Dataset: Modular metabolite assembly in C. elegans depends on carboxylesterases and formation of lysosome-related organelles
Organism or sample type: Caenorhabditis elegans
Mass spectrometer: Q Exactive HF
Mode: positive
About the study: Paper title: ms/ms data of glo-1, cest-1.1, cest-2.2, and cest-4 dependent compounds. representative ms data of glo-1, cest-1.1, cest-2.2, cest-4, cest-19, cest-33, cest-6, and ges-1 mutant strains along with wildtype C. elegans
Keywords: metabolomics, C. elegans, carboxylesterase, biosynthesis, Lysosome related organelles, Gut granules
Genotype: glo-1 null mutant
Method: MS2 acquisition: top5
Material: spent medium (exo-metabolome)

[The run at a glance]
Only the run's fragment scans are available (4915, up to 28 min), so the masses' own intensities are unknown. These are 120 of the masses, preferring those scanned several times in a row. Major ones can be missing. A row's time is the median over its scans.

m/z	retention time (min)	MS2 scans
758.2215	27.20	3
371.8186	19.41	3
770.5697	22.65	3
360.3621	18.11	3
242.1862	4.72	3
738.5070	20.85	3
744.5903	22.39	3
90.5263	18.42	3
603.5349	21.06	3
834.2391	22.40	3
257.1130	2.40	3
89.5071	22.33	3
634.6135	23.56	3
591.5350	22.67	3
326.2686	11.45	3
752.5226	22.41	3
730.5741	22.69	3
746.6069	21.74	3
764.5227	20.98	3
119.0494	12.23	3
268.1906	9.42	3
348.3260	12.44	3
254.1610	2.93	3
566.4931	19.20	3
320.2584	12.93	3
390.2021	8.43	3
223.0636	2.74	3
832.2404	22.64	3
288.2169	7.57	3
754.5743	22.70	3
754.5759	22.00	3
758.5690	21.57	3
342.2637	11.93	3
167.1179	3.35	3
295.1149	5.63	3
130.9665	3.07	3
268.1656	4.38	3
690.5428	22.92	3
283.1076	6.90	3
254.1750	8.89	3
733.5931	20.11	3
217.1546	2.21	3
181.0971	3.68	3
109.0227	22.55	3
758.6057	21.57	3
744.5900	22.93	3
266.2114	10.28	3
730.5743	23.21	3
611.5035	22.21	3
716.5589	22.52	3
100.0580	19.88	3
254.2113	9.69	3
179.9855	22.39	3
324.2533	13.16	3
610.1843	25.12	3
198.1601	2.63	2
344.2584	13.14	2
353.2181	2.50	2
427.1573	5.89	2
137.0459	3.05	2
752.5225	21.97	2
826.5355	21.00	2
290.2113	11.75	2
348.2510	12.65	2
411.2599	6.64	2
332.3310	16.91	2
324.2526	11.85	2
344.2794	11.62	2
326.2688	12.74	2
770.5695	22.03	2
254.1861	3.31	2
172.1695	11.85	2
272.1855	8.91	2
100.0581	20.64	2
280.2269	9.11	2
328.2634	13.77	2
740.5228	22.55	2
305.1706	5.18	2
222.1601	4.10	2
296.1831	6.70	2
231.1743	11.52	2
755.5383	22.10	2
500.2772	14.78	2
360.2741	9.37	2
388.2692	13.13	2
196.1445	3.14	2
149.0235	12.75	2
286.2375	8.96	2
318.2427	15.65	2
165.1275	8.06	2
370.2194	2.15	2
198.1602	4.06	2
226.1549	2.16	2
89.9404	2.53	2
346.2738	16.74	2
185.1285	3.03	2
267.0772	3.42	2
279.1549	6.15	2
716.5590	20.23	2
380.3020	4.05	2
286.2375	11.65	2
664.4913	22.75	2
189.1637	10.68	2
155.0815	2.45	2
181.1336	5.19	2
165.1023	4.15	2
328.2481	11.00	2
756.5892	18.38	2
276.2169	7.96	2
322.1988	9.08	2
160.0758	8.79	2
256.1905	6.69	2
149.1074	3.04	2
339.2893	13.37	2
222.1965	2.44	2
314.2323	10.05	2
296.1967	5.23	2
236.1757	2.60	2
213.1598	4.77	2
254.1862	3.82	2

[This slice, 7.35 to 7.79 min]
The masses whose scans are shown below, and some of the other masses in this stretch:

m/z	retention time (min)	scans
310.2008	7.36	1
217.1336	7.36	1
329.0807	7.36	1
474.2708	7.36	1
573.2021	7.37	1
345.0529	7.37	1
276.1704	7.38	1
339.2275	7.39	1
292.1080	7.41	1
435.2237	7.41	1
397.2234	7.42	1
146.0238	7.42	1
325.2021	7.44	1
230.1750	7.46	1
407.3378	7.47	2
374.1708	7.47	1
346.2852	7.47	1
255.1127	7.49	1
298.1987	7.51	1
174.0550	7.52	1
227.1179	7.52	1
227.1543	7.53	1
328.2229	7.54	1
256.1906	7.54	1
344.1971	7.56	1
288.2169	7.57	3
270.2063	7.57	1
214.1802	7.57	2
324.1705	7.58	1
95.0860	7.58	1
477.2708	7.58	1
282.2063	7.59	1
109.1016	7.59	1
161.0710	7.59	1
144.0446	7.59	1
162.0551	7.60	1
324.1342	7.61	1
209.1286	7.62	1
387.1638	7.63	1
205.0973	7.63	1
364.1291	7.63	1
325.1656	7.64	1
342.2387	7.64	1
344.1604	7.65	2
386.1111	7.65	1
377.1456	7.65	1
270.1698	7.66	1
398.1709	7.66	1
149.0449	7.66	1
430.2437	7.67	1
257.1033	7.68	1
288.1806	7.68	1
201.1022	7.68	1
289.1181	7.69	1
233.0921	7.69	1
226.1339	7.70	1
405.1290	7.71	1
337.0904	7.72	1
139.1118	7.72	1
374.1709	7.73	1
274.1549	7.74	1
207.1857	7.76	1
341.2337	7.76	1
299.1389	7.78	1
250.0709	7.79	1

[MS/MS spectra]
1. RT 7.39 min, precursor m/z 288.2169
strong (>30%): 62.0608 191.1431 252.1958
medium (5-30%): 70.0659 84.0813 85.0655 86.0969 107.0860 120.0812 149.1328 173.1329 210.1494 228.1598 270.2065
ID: Ion formula C15H30NO4+; adduct and structure open.
Assigned peaks: 228.1598 C12H22NO3+ loss of C3H8O; 210.1494 C12H20NO2+; 191.1431 C13H19O+; 173.1329 C13H17+; 149.1328 C11H17+; 120.0812 C8H10N+; 107.0860 C8H11+; 86.0969 C5H12N+; 85.0655 C5H9O+; 84.0813 C5H10N+; 70.0659 C4H8N+; 62.0608 C2H8NO+

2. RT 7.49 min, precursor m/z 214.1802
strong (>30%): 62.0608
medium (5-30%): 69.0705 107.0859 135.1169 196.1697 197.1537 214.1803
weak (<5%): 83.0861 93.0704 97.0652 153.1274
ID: Ion formula C12H24NO2+; adduct and structure open.
Assigned peaks: 214.1803 precursor; 197.1537 C12H21O2+ loss of NH3; 196.1697 C12H22NO+ loss of H2O; 153.1274 C10H17O+ loss of C2H7NO; 135.1169 C10H15+; 107.0859 C8H11+; 97.0652 C6H9O+; 93.0704 C7H9+; 69.0705 C5H9+; 62.0608 C2H8NO+

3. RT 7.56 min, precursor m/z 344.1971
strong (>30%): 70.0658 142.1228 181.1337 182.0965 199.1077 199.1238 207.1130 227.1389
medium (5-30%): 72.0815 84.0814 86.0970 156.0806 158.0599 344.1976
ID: Ion C19H26N3O3+, likely [M+H]+ of C19H25N3O3; structure open. Class: Carboxylic acids and derivatives.
Assigned peaks: 344.1976 precursor; 207.1130 C11H15N2O2+; 199.1238 C13H15N2+; 199.1077 C9H15N2O3+; 182.0965 C13H12N+; 181.1337 C10H17N2O+; 158.0599 C10H8NO+; 156.0806 C11H10N+; 142.1228 C8H16NO+; 86.0970 C5H12N+; 84.0814 C5H10N+; 72.0815 C4H10N+; 70.0658 C4H8N+

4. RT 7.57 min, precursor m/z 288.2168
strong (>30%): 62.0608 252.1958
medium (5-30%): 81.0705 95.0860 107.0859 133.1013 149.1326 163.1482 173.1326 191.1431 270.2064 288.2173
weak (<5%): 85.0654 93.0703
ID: Ion formula C15H30NO4+; adduct and structure open.
Assigned peaks: 288.2173 precursor; 191.1431 C13H19O+; 173.1326 C13H17+; 163.1482 C12H19+; 149.1326 C11H17+; 133.1013 C10H13+; 107.0859 C8H11+; 95.0860 C7H11+; 93.0703 C7H9+; 85.0654 C5H9O+; 81.0705 C6H9+; 62.0608 C2H8NO+

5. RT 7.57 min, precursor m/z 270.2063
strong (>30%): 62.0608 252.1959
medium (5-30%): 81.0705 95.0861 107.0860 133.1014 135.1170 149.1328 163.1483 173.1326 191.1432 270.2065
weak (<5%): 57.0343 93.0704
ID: A weak lead: NAE 13:2;O, C15H27NO3, [M+H]+.
Assigned peaks: 270.2065 precursor; 191.1432 C13H19O+; 173.1326 C13H17+; 163.1483 C12H19+; 149.1328 C11H17+; 135.1170 C10H15+; 133.1014 C10H13+; 107.0860 C8H11+; 95.0861 C7H11+; 93.0704 C7H9+; 81.0705 C6H9+; 62.0608 C2H8NO+; 57.0343 C3H5O+

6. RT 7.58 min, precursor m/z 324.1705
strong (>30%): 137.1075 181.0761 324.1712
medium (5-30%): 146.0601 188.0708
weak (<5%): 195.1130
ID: Best ion formula, uncertain: C19H22N3O2+.
Assigned peaks: 324.1712 precursor; 188.0708 C11H10NO2+; 181.0761 C12H9N2+; 146.0601 C9H8NO+; 137.1075 C8H13N2+

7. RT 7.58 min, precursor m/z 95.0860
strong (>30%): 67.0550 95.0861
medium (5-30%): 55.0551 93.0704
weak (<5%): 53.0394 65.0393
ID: Ion formula C7H11+; adduct and structure open.
Possible structures for C7H12O [M+H-H2O]+ (probability): 2E,4Z-Heptadien-1-ol, CCC=CC=CCO: 0.13; other: 0.87
Assigned peaks: 95.0861 precursor; 67.0550 C5H7+ loss of C2H4; 65.0393 C5H5+ loss of C2H6; 55.0551 C4H7+ loss of C3H4; 53.0394 C4H5+ loss of C3H6

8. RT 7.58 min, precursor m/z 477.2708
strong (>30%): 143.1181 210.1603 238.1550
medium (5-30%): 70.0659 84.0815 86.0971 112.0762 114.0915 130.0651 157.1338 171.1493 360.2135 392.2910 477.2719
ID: Best ion formula, uncertain: C24H37N4O6+.
Assigned peaks: 477.2719 precursor; 360.2135 C16H30N3O6+; 210.1603 C11H20N3O+; 171.1493 C9H19N2O+; 157.1338 C8H17N2O+; 143.1181 C7H15N2O+; 130.0651 C9H8N+; 114.0915 C6H12NO+; 112.0762 C6H10NO+; 86.0971 C5H12N+; 84.0815 C5H10N+; 70.0659 C4H8N+

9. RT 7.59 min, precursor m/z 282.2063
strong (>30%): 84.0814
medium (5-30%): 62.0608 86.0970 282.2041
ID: Ion formula C16H28NO3+; adduct and structure open.
Possible structures for C16H27NO3 [M+H]+ (probability): CC=CCCCCC(=O)C(C)C(=O)N1CCCC1CO: 0.24; other: 0.76
Assigned peaks: 86.0970 C5H12N+; 84.0814 C5H10N+; 62.0608 C2H8NO+

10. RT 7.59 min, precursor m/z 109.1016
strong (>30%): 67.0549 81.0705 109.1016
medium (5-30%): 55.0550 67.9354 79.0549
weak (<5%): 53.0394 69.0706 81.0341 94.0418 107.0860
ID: Ion formula C8H13+; adduct and structure open.
Assigned peaks: 109.1016 precursor; 81.0705 C6H9+ loss of C2H4; 79.0549 C6H7+ loss of C2H6; 69.0706 C5H9+ loss of C3H4; 67.0549 C5H7+ loss of C3H6; 55.0550 C4H7+ loss of C4H6

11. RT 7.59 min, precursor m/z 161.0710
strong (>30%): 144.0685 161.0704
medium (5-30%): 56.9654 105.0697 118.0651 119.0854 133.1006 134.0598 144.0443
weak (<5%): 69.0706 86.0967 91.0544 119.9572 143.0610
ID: Ion C9H9N2O+, likely [M+H]+ of C9H8N2O; structure open.
Possible structures for C9H8N2O [M+H]+ (probability): (NE)-N-(1H-indol-3-ylmethylidene)hydroxylamine, ON=Cc1c[nH]c2ccccc12: 0.18; Nc1cc[n+]([O-])c2ccccc12 (in silico): 0.05; 1-oxidoquinolin-1-ium-3-amine, Nc1cc2ccccc2[n+]([O-])c1: 0.05; other: 0.72
Assigned peaks: 161.0704 precursor; 144.0685 C9H8N2+•; 144.0443 C9H6NO+ loss of NH3; 143.0610 C9H7N2+ loss of H2O; 134.0598 C8H8NO+ loss of HCN; 118.0651 C8H8N+ loss of HNCO; 105.0697 C8H9+ loss of CN2O

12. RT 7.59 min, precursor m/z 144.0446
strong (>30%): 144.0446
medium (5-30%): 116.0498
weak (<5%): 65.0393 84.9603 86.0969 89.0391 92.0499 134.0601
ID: Elutes with scan 11, and the two masses fit one molecule, C9H8N2O, as [M+H]+ there and [M+H-NH3]+ here. That would make the ion C9H6NO+.
Assigned peaks: 144.0446 precursor; 116.0498 C8H6N+ loss of CO; 89.0391 C7H5+ loss of C2HNO

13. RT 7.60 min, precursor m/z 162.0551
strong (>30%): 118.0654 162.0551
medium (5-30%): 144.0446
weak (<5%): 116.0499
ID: Indole-3-carboxylic acid, C9H7NO2, [M+H]+, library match (level 2). SMILES O=C(O)c1c[nH]c2ccccc12. Belongs to Indoles and derivatives.
Assigned peaks: 162.0551 precursor; 144.0446 C9H6NO+ loss of H2O; 118.0654 C8H8N+ loss of CO2; 116.0499 C8H6N+ loss of CH2O2

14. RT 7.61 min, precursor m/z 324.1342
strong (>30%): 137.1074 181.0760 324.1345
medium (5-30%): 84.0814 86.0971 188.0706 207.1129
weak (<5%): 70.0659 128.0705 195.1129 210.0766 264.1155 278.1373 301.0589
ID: Best ion formula, uncertain: C18H18N3O3+.
Assigned peaks: 324.1345 precursor; 188.0706 C11H10NO2+; 181.0760 C12H9N2+; 137.1074 C8H13N2+; 128.0705 C6H10NO2+; 84.0814 C5H10N+; 70.0659 C4H8N+

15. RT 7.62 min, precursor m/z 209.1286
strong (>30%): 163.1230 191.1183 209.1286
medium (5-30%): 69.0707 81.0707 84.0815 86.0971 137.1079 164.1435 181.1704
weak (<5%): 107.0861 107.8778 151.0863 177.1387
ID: Ion formula C11H17N2O2+; adduct and structure open.
Assigned peaks: 209.1286 precursor; 191.1183 C11H15N2O+ loss of H2O; 163.1230 C10H15N2+ loss of CH2O2; 151.0863 C8H11N2O+ loss of C3H6O; 137.1079 C8H13N2+ loss of C3H4O2; 107.0861 C8H11+; 86.0971 C5H12N+; 84.0815 C5H10N+; 81.0707 C6H9+; 69.0707 C5H9+

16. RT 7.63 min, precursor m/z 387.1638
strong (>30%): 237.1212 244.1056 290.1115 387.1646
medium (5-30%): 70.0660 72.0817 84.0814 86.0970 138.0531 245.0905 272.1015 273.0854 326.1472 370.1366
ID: Low-mass fragments fit 86.0970 C5H12N+, 84.0814 C5H10N+. Possible markers: 86.0970 (leucine or isoleucine immonium).

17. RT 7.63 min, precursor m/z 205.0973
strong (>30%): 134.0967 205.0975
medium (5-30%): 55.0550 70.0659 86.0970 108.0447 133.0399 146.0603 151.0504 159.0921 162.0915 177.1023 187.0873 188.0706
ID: Ion formula C11H13N2O2+; adduct and structure open.
Assigned peaks: 205.0975 precursor; 188.0706 C11H10NO2+ loss of NH3; 187.0873 C11H11N2O+ loss of H2O; 177.1023 C10H13N2O+ loss of CO; 162.0915 C10H12NO+ loss of HNCO; 159.0921 C10H11N2+ loss of CH2O2; 151.0504 C7H7N2O2+ loss of C4H6; 146.0603 C9H8NO+ loss of C2H5NO; 134.0967 C9H12N+ loss of C2HNO2; 133.0399 C7H5N2O+ loss of C4H8O; 108.0447 C6H6NO+ loss of C5H7NO; 70.0659 C4H8N+; 55.0550 C4H7+

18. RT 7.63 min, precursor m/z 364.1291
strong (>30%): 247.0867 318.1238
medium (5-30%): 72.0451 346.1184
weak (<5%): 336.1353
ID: Ion formula C20H18N3O4+; adduct and structure open.
Assigned peaks: 247.0867 C16H11N2O+; 72.0451 C3H6NO+

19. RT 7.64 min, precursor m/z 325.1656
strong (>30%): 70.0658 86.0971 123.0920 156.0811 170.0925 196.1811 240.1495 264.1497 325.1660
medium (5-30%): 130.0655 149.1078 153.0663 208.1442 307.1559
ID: Best ion formula, uncertain: C18H21N4O2+.
Possible structures for C18H20N4O2 [M+H]+ (probability): Nitracrine, CN(C)CCCNc1c2ccccc2nc2cccc([N+](=O)[O-])c12: 0.26; other: 0.74
Assigned peaks: 325.1660 precursor; 307.1559 C18H19N4O+ loss of H2O; 264.1497 C17H18N3+ loss of CH3NO2; 170.0925 C7H12N3O2+; 156.0811 C11H10N+; 153.0663 C7H9N2O2+; 149.1078 C9H13N2+; 130.0655 C9H8N+; 123.0920 C7H11N2+; 86.0971 C5H12N+; 70.0658 C4H8N+

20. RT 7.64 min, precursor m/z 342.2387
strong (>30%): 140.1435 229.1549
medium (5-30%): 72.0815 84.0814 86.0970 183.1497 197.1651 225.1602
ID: Ion C17H32N3O4+, likely [M+H]+ of C17H31N3O4; structure open.
Assigned peaks: 229.1549 C11H21N2O3+; 225.1602 C12H21N2O2+; 197.1651 C11H21N2O+; 183.1497 C10H19N2O+; 140.1435 C9H18N+; 86.0970 C5H12N+; 84.0814 C5H10N+; 72.0815 C4H10N+

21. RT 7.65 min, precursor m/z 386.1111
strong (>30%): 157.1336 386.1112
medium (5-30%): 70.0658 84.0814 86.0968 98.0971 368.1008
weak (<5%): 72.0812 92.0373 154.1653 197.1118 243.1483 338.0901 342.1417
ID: Ion formula C20H17N3NaO4+; adduct and structure open. This ion alone may not settle the call.

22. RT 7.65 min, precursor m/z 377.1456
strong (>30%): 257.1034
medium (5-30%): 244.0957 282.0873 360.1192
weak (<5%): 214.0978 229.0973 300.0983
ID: Riboflavin, Cc1cc2nc3c(=O)[nH]c(=O)nc-3n(CC(O)C(O)C(O)CO)c2cc1C or a close isomer (C17H20N4O6, [M+H]+). Class: Pteridines and derivatives.
Possible structures for C17H20N4O6 [M+H]+ (probability): Riboflavin, Cc1cc2nc3c(=O)[nH]c(=O)nc-3n(CC(O)C(O)C(O)CO)c2cc1C: 0.49; other: 0.51
Assigned peaks: 257.1034 C12H17O6+; 229.0973 C13H13N2O2+

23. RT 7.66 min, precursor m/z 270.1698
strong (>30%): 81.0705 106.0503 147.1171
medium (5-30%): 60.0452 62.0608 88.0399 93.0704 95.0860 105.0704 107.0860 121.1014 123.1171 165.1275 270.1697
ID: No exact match. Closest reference: 3-hydroxylauroyl serine, CCCCCCCCCC(O)CC(=O)NC(CO)C(=O)O ([M+H-H2O]+ 286.2013), shifted by -16.0313 (-CH4). Ion formula C14H24NO4+. The formula is firmer than the structure.
Assigned peaks: 270.1697 precursor; 165.1275 C11H17O+; 147.1171 C11H15+; 121.1014 C9H13+; 107.0860 C8H11+; 106.0503 C3H8NO3+; 105.0704 C8H9+; 95.0860 C7H11+; 93.0704 C7H9+; 88.0399 C3H6NO2+; 81.0705 C6H9+; 60.0452 C2H6NO+

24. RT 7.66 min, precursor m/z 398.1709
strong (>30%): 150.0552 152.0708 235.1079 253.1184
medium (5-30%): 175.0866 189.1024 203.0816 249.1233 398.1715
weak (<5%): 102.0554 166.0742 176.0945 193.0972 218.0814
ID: Low-mass fragments fit 152.0708 C8H10NO2+, 150.0552 C8H8NO2+.

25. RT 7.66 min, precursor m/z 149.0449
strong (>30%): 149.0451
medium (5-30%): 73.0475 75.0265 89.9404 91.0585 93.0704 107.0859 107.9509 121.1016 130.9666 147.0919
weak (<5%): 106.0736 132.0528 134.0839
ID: Not annotated.

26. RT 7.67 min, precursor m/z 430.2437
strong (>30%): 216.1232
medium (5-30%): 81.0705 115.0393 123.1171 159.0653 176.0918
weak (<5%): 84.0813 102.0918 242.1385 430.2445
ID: Tentatively COC(=O)CCC(=O)OCCN1C(C)(C)CC(OC(=O)CCC(=O)OC)CC1(C)C or a related isomer (C21H35NO8, [M+H]+).
Possible structures for C21H35NO8 [M+H]+ (probability): COC(=O)CCC(=O)OCCN1C(C)(C)CC(OC(=O)CCC(=O)OC)CC1(C)C: 0.46; other: 0.54
Assigned peaks: 430.2445 precursor; 216.1232 C10H18NO4+; 176.0918 C7H14NO4+; 159.0653 C7H11O4+; 123.1171 C9H15+; 115.0393 C5H7O3+; 102.0918 C5H12NO+; 84.0813 C5H10N+; 81.0705 C6H9+

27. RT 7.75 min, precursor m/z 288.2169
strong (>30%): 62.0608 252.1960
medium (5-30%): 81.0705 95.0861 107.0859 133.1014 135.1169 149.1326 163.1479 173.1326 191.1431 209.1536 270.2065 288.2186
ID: Ion formula C15H30NO4+; adduct and structure open.
Assigned peaks: 288.2186 precursor; 252.1960 C15H26NO2+ loss of 2 H2O; 209.1536 C13H21O2+; 191.1431 C13H19O+; 173.1326 C13H17+; 163.1479 C12H19+; 149.1326 C11H17+; 135.1169 C10H15+; 133.1014 C10H13+; 107.0859 C8H11+; 95.0861 C7H11+; 81.0705 C6H9+; 62.0608 C2H8NO+

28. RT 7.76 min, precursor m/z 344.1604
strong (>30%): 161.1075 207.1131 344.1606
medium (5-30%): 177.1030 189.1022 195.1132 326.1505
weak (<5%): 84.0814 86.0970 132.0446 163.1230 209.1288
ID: Best ion formula, uncertain: C18H22N3O4+.
Assigned peaks: 344.1606 precursor; 326.1505 C18H20N3O3+ loss of H2O; 207.1131 C11H15N2O2+; 195.1132 C10H15N2O2+; 189.1022 C11H13N2O+; 177.1030 C10H13N2O+; 163.1230 C10H15N2+; 161.1075 C10H13N2+; 86.0970 C5H12N+

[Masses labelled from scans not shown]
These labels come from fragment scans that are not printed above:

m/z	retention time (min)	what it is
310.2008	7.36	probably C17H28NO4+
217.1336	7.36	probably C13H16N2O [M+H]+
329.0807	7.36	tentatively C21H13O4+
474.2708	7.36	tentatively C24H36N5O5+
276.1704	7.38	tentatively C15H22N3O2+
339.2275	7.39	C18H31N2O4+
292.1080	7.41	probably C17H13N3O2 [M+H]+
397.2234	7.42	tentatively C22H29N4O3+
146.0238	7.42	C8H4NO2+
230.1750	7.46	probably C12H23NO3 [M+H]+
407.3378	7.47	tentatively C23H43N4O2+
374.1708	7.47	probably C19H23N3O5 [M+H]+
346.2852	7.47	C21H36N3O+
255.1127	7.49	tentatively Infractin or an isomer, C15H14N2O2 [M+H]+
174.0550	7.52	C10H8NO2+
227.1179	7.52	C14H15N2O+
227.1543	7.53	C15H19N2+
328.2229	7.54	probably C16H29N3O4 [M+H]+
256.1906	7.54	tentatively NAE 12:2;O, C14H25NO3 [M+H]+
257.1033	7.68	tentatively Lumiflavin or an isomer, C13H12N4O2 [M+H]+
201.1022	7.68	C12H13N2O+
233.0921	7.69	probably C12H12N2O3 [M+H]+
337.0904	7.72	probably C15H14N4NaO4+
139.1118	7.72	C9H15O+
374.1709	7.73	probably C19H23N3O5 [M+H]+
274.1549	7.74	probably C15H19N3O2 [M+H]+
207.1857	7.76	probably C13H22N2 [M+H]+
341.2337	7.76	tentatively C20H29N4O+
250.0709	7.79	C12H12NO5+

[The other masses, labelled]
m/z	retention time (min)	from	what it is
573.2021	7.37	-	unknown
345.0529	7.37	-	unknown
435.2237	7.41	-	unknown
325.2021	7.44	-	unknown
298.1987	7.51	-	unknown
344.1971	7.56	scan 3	probably C19H25N3O3 [M+H]+
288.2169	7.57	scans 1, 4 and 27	C15H30NO4+
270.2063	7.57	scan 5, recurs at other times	tentatively NAE 13:2;O, C15H27NO3 [M+H]+ (perhaps background, or a peak's tail)
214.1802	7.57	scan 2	C12H24NO2+
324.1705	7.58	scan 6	tentatively C19H22N3O2+
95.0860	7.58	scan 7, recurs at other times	C7H11+ (perhaps background, or a peak's tail)
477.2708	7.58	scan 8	tentatively C24H37N4O6+
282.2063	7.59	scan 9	C16H28NO3+
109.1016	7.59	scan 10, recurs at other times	C8H13+ (perhaps background, or a peak's tail)
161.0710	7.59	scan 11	probably C9H8N2O [M+H]+
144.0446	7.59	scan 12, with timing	probably [M+H-H2O]+ of the molecule that gives 162.0551 (putatively Indole-3-carboxylic acid)
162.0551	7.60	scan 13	putatively Indole-3-carboxylic acid, C9H7NO2 [M+H]+
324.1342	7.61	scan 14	tentatively C18H18N3O3+
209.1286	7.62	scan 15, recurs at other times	C11H17N2O2+ (perhaps background, or a peak's tail)
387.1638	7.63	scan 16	unknown
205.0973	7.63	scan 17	C11H13N2O2+
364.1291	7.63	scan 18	C20H18N3O4+
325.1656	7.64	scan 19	tentatively C18H21N4O2+
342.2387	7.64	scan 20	probably C17H31N3O4 [M+H]+
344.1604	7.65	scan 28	tentatively C18H22N3O4+
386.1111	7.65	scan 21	probably C20H17N3NaO4+
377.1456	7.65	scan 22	Riboflavin or an isomer, C17H20N4O6 [M+H]+
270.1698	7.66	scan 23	C14H24NO4+
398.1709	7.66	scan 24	unknown
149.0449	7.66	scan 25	unknown
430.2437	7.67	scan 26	tentatively COC(=O)CCC(=O)OCCN1C(C)(C)CC(OC(=O)CCC(=O)OC)CC1(C)C or an isomer, C21H35NO8 [M+H]+, usually a lab contaminant
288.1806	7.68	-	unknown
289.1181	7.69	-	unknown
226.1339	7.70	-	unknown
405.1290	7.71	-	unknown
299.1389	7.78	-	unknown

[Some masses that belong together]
- At 7.60 min, 2 masses probably come from one molecule, putatively Indole-3-carboxylic acid (C9H7NO2): 162.0551 [M+H]+ and 144.0446 [M+H-H2O]+.